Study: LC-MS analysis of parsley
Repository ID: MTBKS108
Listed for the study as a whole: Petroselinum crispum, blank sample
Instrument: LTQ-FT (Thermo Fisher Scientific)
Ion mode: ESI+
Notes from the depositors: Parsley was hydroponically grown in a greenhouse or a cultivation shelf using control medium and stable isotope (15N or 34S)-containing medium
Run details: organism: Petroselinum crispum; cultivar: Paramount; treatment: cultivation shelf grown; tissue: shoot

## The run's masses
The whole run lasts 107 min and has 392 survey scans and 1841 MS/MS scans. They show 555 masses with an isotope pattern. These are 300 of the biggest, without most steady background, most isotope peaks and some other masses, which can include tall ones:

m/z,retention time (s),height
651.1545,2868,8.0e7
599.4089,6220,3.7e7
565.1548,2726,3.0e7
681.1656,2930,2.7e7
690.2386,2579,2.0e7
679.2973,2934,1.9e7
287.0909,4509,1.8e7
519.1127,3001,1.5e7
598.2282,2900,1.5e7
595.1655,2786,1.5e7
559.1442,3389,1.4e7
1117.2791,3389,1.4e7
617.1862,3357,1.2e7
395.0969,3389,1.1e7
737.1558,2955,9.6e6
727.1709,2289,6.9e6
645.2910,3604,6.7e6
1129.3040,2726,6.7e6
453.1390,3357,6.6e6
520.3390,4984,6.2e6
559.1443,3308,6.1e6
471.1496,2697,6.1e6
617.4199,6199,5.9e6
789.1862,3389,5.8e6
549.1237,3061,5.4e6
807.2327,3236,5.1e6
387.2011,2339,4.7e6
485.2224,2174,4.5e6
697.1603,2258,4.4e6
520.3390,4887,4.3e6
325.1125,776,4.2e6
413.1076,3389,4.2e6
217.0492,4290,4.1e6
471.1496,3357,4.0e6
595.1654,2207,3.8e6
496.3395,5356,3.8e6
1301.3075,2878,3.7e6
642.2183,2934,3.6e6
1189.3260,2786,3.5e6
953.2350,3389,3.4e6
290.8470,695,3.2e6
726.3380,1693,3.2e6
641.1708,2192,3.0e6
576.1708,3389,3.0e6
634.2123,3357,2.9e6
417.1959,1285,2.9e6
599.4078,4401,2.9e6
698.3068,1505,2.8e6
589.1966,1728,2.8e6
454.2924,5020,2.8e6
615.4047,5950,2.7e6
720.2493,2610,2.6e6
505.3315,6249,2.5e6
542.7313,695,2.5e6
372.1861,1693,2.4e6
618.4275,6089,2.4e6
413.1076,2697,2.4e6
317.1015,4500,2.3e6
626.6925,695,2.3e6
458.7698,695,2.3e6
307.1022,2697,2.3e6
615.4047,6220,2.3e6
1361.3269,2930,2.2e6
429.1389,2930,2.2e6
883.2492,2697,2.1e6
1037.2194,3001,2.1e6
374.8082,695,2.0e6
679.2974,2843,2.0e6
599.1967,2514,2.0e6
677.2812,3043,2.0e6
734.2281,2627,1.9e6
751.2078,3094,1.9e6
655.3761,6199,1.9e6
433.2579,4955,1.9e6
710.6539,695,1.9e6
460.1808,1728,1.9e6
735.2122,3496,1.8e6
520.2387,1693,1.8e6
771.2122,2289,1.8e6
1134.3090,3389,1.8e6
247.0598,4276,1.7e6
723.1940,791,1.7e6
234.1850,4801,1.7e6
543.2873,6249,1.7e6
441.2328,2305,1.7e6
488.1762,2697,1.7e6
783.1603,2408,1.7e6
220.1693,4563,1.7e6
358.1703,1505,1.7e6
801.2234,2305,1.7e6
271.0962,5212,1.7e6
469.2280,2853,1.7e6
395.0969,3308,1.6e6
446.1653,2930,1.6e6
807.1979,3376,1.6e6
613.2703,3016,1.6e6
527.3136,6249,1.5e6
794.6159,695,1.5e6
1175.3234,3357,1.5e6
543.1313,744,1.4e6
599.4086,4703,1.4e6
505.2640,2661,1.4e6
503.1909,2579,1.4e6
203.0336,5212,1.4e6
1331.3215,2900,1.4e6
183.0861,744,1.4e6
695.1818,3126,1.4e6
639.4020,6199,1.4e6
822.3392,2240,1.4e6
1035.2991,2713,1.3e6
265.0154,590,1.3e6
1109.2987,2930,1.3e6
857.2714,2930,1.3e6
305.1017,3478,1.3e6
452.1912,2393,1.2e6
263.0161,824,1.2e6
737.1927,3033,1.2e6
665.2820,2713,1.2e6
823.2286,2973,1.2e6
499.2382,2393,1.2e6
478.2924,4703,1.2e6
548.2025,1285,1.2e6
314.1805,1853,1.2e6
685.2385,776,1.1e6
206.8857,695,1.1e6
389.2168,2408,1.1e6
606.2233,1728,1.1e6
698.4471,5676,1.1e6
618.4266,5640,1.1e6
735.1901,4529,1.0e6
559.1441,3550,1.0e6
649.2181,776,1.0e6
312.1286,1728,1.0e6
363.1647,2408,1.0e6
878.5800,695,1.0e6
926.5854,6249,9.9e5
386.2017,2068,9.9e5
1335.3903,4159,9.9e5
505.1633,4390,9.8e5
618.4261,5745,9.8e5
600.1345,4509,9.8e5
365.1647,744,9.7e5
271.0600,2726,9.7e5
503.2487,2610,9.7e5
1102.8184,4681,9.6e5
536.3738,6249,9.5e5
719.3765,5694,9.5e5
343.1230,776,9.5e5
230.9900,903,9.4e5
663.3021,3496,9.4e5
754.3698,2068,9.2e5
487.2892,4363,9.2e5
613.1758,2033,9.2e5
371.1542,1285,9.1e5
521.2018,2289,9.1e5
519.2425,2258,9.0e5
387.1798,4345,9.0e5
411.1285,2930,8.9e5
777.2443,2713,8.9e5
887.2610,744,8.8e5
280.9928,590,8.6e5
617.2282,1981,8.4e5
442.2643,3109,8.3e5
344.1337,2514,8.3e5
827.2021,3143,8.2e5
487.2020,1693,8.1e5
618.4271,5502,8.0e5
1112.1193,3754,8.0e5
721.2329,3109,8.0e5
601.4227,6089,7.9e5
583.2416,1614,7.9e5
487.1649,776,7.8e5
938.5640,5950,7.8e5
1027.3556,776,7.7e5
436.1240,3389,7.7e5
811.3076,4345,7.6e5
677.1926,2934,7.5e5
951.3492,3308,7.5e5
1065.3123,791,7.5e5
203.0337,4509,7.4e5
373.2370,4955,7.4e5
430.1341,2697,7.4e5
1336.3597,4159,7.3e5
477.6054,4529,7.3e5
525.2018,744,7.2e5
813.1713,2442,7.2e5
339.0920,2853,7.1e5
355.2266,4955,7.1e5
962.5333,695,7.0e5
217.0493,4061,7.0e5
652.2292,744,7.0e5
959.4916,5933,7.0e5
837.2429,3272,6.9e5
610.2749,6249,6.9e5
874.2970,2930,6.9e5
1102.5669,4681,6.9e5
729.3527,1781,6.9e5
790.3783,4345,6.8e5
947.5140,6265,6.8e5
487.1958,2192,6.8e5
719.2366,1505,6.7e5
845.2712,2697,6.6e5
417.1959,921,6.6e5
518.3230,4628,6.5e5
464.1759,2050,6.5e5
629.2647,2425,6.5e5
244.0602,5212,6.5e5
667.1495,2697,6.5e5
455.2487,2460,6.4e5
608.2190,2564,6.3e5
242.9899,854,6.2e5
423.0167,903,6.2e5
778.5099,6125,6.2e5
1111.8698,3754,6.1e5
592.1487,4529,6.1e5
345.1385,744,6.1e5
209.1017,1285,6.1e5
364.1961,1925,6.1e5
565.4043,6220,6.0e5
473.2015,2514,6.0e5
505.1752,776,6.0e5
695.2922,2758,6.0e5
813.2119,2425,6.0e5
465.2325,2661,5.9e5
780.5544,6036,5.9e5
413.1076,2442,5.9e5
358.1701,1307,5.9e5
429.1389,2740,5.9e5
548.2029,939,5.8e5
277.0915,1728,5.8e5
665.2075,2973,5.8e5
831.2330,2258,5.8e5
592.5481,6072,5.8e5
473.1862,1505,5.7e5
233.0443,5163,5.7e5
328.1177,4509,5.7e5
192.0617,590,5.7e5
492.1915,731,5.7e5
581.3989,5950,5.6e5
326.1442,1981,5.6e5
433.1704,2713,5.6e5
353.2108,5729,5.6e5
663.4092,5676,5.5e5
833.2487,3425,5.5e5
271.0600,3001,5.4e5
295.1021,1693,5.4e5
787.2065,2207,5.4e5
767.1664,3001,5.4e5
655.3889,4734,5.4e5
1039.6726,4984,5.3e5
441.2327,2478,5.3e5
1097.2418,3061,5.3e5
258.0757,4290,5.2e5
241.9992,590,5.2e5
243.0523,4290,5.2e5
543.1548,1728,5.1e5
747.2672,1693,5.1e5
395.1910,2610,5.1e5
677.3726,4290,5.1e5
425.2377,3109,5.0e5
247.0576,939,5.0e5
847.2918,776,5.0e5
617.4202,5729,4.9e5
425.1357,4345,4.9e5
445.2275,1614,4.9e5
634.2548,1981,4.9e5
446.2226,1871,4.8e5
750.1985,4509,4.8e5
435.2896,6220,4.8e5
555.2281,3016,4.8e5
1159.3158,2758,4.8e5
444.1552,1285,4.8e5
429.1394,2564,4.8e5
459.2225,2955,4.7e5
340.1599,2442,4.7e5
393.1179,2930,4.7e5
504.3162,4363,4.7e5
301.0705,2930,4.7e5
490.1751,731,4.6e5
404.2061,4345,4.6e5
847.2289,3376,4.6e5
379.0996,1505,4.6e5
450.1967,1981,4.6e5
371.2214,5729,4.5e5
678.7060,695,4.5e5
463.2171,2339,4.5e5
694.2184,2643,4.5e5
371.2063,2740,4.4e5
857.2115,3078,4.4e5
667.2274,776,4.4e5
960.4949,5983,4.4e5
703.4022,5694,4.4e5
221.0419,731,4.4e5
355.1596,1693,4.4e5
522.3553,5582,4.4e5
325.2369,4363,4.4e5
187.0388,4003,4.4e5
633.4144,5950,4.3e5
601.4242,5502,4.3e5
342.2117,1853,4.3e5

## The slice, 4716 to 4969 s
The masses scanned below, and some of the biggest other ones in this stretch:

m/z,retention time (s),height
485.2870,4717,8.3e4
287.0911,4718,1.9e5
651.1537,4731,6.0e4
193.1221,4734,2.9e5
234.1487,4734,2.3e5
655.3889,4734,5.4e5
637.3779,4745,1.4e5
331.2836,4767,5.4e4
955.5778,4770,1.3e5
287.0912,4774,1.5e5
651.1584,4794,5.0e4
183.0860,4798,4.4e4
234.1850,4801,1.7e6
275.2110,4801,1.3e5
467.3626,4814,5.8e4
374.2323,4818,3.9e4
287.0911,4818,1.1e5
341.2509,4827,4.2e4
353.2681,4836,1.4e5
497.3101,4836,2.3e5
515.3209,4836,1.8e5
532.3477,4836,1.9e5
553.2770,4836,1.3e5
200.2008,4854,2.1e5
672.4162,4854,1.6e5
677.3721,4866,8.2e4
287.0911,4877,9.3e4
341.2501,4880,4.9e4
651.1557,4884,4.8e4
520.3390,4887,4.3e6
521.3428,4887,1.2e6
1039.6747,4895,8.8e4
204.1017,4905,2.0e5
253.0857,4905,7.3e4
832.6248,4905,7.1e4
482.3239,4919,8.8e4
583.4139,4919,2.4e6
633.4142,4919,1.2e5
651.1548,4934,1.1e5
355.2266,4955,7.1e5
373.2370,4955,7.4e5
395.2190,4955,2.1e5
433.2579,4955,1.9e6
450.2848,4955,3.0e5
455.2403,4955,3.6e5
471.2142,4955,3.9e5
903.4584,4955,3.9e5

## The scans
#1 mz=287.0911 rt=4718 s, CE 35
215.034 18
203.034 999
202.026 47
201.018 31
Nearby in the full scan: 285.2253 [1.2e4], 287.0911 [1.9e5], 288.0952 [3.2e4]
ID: Likely formula C16H14O5 ([M+H]+, ion C16H15O5+). Estimated probability 0.94. Likely class: Coumarins and derivatives.
Ranked candidates for C16H14O5 [M+H]+:
  0.09 Pabulenol, C=C(C)C(O)COc1c2ccoc2cc2oc(=O)ccc12
  0.09 Oxypeucedanin, CC1(C)OC1COc1c2ccoc2cc2oc(=O)ccc12
  0.82 not listed
Peak assignments:
  203.034: C11H7O4+ loss of C5H8O

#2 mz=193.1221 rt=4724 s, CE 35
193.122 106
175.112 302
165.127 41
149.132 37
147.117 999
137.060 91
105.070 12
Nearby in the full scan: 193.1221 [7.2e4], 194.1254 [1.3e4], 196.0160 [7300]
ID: Likely formula C12H16O2 ([M+H]+, ion C12H17O2+). Estimated probability 0.71.
Peak assignments:
  137.060: C8H9O2+ loss of C4H8
  147.117: C11H15+ loss of CH2O2
  165.127: C11H17O+ loss of CO
  175.112: C12H15O+ loss of H2O
  193.122: precursor

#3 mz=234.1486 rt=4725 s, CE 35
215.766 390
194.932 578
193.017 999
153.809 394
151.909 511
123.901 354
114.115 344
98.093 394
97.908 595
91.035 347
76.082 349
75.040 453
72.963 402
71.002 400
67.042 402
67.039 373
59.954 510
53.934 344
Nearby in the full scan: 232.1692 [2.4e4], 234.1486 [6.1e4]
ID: Tentative composition C14H20NO2+. Some main peaks are unassigned, so the spectrum may be mixed.

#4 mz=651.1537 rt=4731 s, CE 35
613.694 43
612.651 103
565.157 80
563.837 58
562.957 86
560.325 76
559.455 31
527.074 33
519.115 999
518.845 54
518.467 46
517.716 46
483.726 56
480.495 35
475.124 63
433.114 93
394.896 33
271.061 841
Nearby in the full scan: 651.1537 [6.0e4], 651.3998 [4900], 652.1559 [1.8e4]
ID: Tentative formulas, best first: C29H31O17+, score 0.46.

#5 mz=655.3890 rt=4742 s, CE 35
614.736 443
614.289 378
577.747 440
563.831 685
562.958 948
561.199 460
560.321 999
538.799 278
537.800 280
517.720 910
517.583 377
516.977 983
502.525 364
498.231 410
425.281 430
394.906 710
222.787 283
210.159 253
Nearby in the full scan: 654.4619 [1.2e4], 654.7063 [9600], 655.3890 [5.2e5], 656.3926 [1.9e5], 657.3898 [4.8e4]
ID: Tentative composition C31H59O14+. Another ion of the same compound would help confirm this. Some main peaks are unassigned, so the spectrum may be mixed.

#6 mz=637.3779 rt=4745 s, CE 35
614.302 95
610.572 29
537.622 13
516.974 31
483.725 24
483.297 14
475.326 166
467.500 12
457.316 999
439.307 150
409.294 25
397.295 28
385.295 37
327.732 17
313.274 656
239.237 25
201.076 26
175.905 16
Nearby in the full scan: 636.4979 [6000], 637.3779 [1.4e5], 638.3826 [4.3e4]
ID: Tentative composition C31H57O13+. Estimated probability 0.83.
Ranked candidates for C31H56O13 [M+H]+:
  0.06 COC(=O)CCCCCCCC=CCCCCCCC(C)OC1OC(CO)C(O)C(O)C1OC1OC(CO)C(O)C(O)C1O
  0.04 COC(=O)CCCCCCCC=CCCCCCCCCOC1OC(CO)C(O)C(O)C1OC1OC(CO)C(O)C(O)C1O
  0.90 not listed
Peak assignments:
  313.274: C19H37O3+
  439.307: C25H43O6+
  457.316: C25H45O7+
  475.326: C25H47O8+

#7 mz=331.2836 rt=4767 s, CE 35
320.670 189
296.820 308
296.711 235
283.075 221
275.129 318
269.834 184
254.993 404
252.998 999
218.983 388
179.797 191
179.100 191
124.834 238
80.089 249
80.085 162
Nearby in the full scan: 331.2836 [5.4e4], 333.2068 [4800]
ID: Tentative composition C19H39O4+. A better scan would help confirm this. Some main peaks are unassigned, so the spectrum may be mixed.

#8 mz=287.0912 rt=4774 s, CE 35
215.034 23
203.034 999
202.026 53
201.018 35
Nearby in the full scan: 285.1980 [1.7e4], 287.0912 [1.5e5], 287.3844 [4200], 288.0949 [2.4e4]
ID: Likely formula C16H14O5 ([M+H]+, ion C16H15O5+). Estimated probability 0.94. Likely class: Coumarins and derivatives.
Ranked candidates for C16H14O5 [M+H]+:
  0.09 Pabulenol, C=C(C)C(O)COc1c2ccoc2cc2oc(=O)ccc12
  0.09 Oxypeucedanin, CC1(C)OC1COc1c2ccoc2cc2oc(=O)ccc12
  0.82 not listed
Peak assignments:
  203.034: C11H7O4+ loss of C5H8O

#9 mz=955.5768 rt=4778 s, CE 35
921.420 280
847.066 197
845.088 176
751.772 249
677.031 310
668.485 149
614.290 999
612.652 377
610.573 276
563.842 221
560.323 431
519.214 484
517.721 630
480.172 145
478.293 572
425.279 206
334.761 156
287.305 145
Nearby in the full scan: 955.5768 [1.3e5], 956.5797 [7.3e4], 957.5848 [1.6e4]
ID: Tentative composition C46H89N2O14P2+. Another ion of the same compound would help confirm this.

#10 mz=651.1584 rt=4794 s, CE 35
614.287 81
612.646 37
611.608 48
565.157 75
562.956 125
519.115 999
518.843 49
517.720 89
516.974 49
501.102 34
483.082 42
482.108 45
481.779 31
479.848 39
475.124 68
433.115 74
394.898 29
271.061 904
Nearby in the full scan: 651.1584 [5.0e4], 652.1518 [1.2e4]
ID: Precursor loses C5H8O4 to 519.115. Tentative formulas, best first: C26H35O17S+, score 0.71. If right, neutral C26H34O17S, [M+H]+. If C26H35O17S+: assigned product ions: 483.082 C17H23O14S+, 475.124 C23H23O11+, 271.061 C15H11O5+.

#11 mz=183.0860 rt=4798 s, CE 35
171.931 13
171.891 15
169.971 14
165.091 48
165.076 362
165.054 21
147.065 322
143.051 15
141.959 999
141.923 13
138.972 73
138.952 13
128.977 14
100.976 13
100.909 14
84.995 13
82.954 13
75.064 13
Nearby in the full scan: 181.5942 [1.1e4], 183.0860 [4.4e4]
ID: Ion formula C6H15O6+; adduct and structure open. Some main peaks are unassigned, so the spectrum may be mixed.

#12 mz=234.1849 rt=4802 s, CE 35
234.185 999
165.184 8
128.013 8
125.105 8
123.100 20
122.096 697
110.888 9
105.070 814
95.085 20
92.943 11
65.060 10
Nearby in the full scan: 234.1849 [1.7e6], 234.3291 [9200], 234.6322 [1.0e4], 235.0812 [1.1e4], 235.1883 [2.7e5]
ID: Likely formula C15H23NO ([M+H]+, ion C15H24NO+). Estimated probability 0.99. Likely class: Fatty Acyls.
Ranked candidates for C15H23NO [M+H]+:
  0.11 N-(2-phenylethyl)heptanamide, CCCCCCC(=O)NCCc1ccccc1 (in silico)
  0.89 not listed
Peak assignments:
  105.070: C8H9+
  122.096: C8H12N+
  234.185: precursor

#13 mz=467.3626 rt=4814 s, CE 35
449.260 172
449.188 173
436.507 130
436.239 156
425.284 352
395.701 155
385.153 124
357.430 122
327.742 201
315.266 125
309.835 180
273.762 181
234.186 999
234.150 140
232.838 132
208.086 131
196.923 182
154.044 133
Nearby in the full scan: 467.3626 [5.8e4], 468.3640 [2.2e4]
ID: Tentative composition C30H47N2O2+. Some main peaks are unassigned, so the spectrum may be mixed.

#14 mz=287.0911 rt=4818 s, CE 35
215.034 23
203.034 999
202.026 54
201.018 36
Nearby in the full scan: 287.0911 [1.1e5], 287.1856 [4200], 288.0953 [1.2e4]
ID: Likely formula C16H14O5 ([M+H]+, ion C16H15O5+). Estimated probability 0.94. Likely class: Coumarins and derivatives.
Ranked candidates for C16H14O5 [M+H]+:
  0.09 Pabulenol, C=C(C)C(O)COc1c2ccoc2cc2oc(=O)ccc12
  0.09 Oxypeucedanin, CC1(C)OC1COc1c2ccoc2cc2oc(=O)ccc12
  0.82 not listed
Peak assignments:
  203.034: C11H7O4+ loss of C5H8O

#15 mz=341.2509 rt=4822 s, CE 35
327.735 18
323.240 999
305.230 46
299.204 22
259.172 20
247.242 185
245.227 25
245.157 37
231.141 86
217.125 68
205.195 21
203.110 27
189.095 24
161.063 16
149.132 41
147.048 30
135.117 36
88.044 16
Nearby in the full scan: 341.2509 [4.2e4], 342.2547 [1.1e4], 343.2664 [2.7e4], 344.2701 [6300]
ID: Tentative composition C20H37O2S+. Estimated probability 0.74.
Peak assignments:
  149.132: C11H17+
  217.125: C11H21O2S+
  231.141: C12H23O2S+
  247.242: C18H31+ loss of C2H6O2S
  305.230: C20H33S+ loss of 2 H2O
  323.240: C20H35OS+ loss of H2O

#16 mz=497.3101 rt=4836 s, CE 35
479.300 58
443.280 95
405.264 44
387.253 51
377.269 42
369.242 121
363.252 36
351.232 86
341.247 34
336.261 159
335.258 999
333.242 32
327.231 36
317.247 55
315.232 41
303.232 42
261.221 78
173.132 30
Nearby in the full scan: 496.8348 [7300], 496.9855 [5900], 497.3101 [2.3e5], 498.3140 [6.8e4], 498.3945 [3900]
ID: Tentative composition C27H45O8+. Estimated probability 0.72.
Peak assignments:
  261.221: C18H29O+
  303.232: C20H31O2+
  315.232: C21H31O2+
  317.247: C21H33O2+
  335.258: C21H35O3+
  351.232: C24H31O2+
  369.242: C24H33O3+
  377.269: C23H37O4+
  387.253: C24H35O4+
  405.264: C24H37O5+ loss of C3H8O3
  443.280: C27H39O5+ loss of 3 H2O
  479.300: C27H43O7+ loss of H2O

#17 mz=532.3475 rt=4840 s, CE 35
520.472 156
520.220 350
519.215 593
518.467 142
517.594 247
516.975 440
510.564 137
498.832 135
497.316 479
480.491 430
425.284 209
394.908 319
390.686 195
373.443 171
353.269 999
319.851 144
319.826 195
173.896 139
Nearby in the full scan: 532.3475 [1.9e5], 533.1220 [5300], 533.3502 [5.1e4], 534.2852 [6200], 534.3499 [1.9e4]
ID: Tentative composition C27H50NO9+. Some main peaks are unassigned, so the spectrum may be mixed.

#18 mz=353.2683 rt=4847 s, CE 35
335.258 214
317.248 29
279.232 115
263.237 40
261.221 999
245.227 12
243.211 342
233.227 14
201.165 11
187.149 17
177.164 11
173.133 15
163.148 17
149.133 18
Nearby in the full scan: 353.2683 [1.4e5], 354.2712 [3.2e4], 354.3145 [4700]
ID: Comes out with scan 17, whose fragments include this mass, so it may be a piece formed before the scan. From this scan alone: Ion formula C21H37O4+; adduct and structure open. Estimated probability 0.99. Likely class: Glycerolipids.
Peak assignments:
  243.211: C18H27+
  261.221: C18H29O+ loss of C3H8O3
  263.237: C18H31O+ loss of C3H6O3
  279.232: C18H31O2+ loss of C3H6O2
  335.258: C21H35O3+ loss of H2O

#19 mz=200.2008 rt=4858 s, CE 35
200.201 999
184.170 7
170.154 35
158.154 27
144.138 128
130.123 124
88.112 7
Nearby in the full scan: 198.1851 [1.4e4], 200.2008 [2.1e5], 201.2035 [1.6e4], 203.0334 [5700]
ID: Likely formula C12H25NO ([M+H]+, ion C12H26NO+). Estimated probability 0.96.
Peak assignments:
  88.112: C5H14N+
  130.123: C7H16NO+ loss of C5H10
  144.138: C8H18NO+ loss of C4H8
  158.154: C9H20NO+ loss of C3H6
  170.154: C10H20NO+ loss of C2H6
  184.170: C11H22NO+ loss of CH4
  200.201: precursor

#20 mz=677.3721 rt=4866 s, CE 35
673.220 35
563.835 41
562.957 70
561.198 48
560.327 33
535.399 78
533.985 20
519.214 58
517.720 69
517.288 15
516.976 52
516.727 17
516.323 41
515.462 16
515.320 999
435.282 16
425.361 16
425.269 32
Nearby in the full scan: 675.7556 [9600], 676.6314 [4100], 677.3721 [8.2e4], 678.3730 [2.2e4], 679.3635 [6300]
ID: Tentative composition C31H58NaO14+.
Peak assignments:
  515.320: C25H48NaO9+

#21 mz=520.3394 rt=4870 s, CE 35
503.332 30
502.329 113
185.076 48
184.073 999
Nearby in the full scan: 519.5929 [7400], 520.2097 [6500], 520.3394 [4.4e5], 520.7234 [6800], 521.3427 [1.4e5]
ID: Probably LPC 18:2, C26H50NO7P, as [M+H]+. Estimated probability 0.82.
Peak assignments:
  184.073: C5H15NO4P+
  502.329: C26H49NO6P+ loss of H2O

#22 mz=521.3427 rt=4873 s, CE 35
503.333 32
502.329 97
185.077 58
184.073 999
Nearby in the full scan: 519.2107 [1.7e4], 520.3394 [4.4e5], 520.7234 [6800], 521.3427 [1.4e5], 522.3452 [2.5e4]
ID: A weak lead: LPC 18:2, C26H50NO7P, [M+H]+. The selected precursor is its M+1 isotope peak. Estimated probability 0.67.

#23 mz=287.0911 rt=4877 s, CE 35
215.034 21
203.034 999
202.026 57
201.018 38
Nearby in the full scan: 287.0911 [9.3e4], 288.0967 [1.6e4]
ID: Likely formula C16H14O5 ([M+H]+, ion C16H15O5+). Estimated probability 0.94. Likely class: Coumarins and derivatives.
Ranked candidates for C16H14O5 [M+H]+:
  0.09 Pabulenol, C=C(C)C(O)COc1c2ccoc2cc2oc(=O)ccc12
  0.09 Oxypeucedanin, CC1(C)OC1COc1c2ccoc2cc2oc(=O)ccc12
  0.82 not listed
Peak assignments:
  203.034: C11H7O4+ loss of C5H8O

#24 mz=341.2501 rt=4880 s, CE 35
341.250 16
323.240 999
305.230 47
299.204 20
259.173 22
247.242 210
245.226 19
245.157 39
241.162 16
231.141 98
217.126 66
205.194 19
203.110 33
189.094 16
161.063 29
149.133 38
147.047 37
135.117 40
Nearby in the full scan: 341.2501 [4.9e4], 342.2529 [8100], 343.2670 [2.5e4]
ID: Tentative composition C20H37O2S+. Estimated probability 0.74.
Peak assignments:
  135.117: C10H15+
  217.126: C11H21O2S+
  231.141: C12H23O2S+
  247.242: C18H31+ loss of C2H6O2S
  305.230: C20H33S+ loss of 2 H2O
  323.240: C20H35OS+ loss of H2O
  341.250: precursor

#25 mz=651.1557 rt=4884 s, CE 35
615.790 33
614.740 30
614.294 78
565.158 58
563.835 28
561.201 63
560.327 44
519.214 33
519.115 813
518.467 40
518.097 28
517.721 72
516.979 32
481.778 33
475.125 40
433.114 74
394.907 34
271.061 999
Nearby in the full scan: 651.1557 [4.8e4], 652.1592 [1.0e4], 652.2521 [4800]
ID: Tentative composition C29H31O17+. This spectrum alone may not be enough to confirm it. Estimated probability 0.84.
Peak assignments:
  271.061: C15H11O5+
  433.114: C21H21O10+
  519.115: C24H23O13+

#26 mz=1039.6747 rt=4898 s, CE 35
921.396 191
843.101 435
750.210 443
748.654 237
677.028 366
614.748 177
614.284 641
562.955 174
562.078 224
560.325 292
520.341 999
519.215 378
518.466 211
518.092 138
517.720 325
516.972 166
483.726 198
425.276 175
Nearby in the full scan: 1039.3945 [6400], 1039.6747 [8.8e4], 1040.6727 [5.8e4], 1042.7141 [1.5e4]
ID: Tentative composition C52H101N2O14P2+. Another ion of the same compound would help confirm this. Some main peaks are unassigned, so the spectrum may be mixed.

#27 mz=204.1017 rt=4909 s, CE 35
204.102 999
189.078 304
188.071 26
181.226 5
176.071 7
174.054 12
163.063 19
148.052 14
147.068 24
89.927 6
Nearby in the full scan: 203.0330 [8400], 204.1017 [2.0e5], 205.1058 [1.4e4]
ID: Ion formula C12H14NO2+; adduct and structure open. Estimated probability 0.98.
Peak assignments:
  188.071: C11H10NO2+ loss of CH4
  189.078: C11H11NO2+•
  204.102: precursor

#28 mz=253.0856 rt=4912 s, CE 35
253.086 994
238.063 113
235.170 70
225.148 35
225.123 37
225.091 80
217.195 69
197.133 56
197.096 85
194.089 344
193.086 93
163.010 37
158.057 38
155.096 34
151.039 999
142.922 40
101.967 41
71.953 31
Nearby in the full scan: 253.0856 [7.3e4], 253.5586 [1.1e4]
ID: Tentative composition C16H13O3+. Estimated probability 0.84.
Peak assignments:
  151.039: C8H7O3+
  197.096: C14H13O+ loss of C2O2
  225.091: C15H13O2+ loss of CO
  238.063: C15H10O3+•
  253.086: precursor

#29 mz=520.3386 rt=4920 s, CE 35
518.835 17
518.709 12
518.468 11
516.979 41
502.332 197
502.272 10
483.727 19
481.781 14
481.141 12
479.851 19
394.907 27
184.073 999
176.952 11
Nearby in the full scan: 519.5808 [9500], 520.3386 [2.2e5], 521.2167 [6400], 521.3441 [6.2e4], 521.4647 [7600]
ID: Probably LPC 18:2, C26H50NO7P, as [M+H]+. Estimated probability 0.79.
Peak assignments:
  184.073: C5H15NO4P+
  502.332: C26H49NO6P+ loss of H2O

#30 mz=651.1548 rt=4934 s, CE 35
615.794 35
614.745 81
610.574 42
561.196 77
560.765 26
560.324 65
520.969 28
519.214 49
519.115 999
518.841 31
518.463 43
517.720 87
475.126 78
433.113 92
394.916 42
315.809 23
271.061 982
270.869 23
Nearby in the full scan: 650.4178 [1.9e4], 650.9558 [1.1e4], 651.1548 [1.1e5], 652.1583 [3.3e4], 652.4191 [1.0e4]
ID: Tentative composition C29H31O17+. This spectrum alone may not be enough to confirm it. Estimated probability 0.84.
Peak assignments:
  271.061: C15H11O5+
  433.113: C21H21O10+
  519.115: C24H23O13+

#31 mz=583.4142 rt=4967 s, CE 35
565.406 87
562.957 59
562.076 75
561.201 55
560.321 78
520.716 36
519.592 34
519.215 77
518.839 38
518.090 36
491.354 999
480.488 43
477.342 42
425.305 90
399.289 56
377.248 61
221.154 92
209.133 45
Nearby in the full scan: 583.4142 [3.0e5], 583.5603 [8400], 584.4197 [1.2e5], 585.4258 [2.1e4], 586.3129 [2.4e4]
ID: Tentative formulas, best first: C40H55O3+, score 0.83. If right, neutral C40H54O3, [M+H]+. If C40H55O3+: assigned product ions: 565.406 C40H53O2+, 491.354 C33H47O3+, 425.305 C28H41O3+, 399.289 C26H39O3+, 377.248 C26H33O2+, 221.154 C14H21O2+, 209.133 C16H17+.

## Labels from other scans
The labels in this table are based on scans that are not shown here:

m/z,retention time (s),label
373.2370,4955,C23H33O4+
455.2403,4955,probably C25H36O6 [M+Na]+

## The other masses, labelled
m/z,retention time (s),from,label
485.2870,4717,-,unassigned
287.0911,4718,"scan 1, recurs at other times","probably C16H14O5 [M+H]+ (perhaps background, or a peak's tail)"
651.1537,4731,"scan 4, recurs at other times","unassigned (perhaps background, or a peak's tail)"
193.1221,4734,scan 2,probably C12H16O2 [M+H]+
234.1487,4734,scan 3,tentatively C14H20NO2+ (the spectrum may be mixed)
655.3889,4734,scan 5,tentatively C31H59O14+ (the spectrum may be mixed)
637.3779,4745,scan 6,tentatively C31H57O13+
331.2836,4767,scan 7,tentatively C19H39O4+ (the spectrum may be mixed)
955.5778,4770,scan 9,tentatively C46H89N2O14P2+
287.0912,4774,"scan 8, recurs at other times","probably C16H14O5 [M+H]+ (perhaps background, or a peak's tail)"
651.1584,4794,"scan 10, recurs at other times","unassigned (perhaps background, or a peak's tail)"
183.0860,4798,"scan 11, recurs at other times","probably C6H15O6+ (the spectrum may be mixed) (perhaps background, or a peak's tail)"
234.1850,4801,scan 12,probably C15H23NO [M+H]+
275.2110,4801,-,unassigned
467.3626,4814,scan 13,tentatively C30H47N2O2+ (the spectrum may be mixed)
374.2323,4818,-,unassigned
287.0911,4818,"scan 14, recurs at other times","probably C16H14O5 [M+H]+ (perhaps background, or a peak's tail)"
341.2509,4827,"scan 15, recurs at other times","tentatively C20H37O2S+ (perhaps background, or a peak's tail)"
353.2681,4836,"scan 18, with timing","C21H37O4+, probably an in-source fragment of the molecule that gives 532.3477 (tentatively C27H46O9)"
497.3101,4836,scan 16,tentatively C27H45O8+
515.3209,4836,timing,probably [M+H]+ of the molecule that gives 532.3477 (tentatively C27H46O9)
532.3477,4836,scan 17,"tentatively C27H50NO9+ (the spectrum may be mixed), which with 515.3209, 553.2770 and 353.2681 fits [M+NH4]+ of C27H46O9"
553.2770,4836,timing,probably [M+K]+ of the molecule that gives 532.3477 (tentatively C27H46O9)
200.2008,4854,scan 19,probably C12H25NO [M+H]+
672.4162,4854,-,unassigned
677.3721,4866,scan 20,tentatively C31H58NaO14+
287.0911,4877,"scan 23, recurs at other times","probably C16H14O5 [M+H]+ (perhaps background, or a peak's tail)"
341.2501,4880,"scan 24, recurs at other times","tentatively C20H37O2S+ (perhaps background, or a peak's tail)"
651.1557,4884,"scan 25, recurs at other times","tentatively C29H31O17+ (perhaps background, or a peak's tail)"
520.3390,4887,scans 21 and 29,"likely LPC 18:2, C26H50NO7P [M+H]+"
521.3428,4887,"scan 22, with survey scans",probably an isotope peak of 520.3390
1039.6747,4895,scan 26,tentatively C52H101N2O14P2+ (the spectrum may be mixed)
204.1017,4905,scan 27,C12H14NO2+
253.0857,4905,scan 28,tentatively C16H13O3+
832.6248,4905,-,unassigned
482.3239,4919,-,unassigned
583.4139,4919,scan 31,unassigned
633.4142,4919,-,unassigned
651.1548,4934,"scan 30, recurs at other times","tentatively C29H31O17+ (perhaps background, or a peak's tail)"
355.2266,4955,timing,probably [M+H-H2O]+ of the molecule that gives 373.2370 (C23H32O4)
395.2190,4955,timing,probably [M+Na]+ of the molecule that gives 373.2370 (C23H32O4)
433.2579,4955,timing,probably [M+H]+ of the molecule that gives 455.2403 (C25H36O6)
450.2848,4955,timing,probably [M+NH4]+ of the molecule that gives 455.2403 (C25H36O6)
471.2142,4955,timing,probably [M+K]+ of the molecule that gives 455.2403 (C25H36O6)
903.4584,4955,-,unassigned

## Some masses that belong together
- At 4836 s, 4 masses probably come from one molecule, C27H46O9: 532.3477 [M+NH4]+, 515.3209 [M+H]+, 553.2770 [M+K]+ and 353.2681 fragment.
- At 4955 s, 4 masses probably come from one molecule, C25H36O6: 455.2403 [M+Na]+, 433.2579 [M+H]+, 450.2848 [M+NH4]+ and 471.2142 [M+K]+.
- At 4955 s, 3 masses probably come from one molecule, C23H32O4: 373.2370 [M+H]+, 395.2190 [M+Na]+ and 355.2266 [M+H-H2O]+.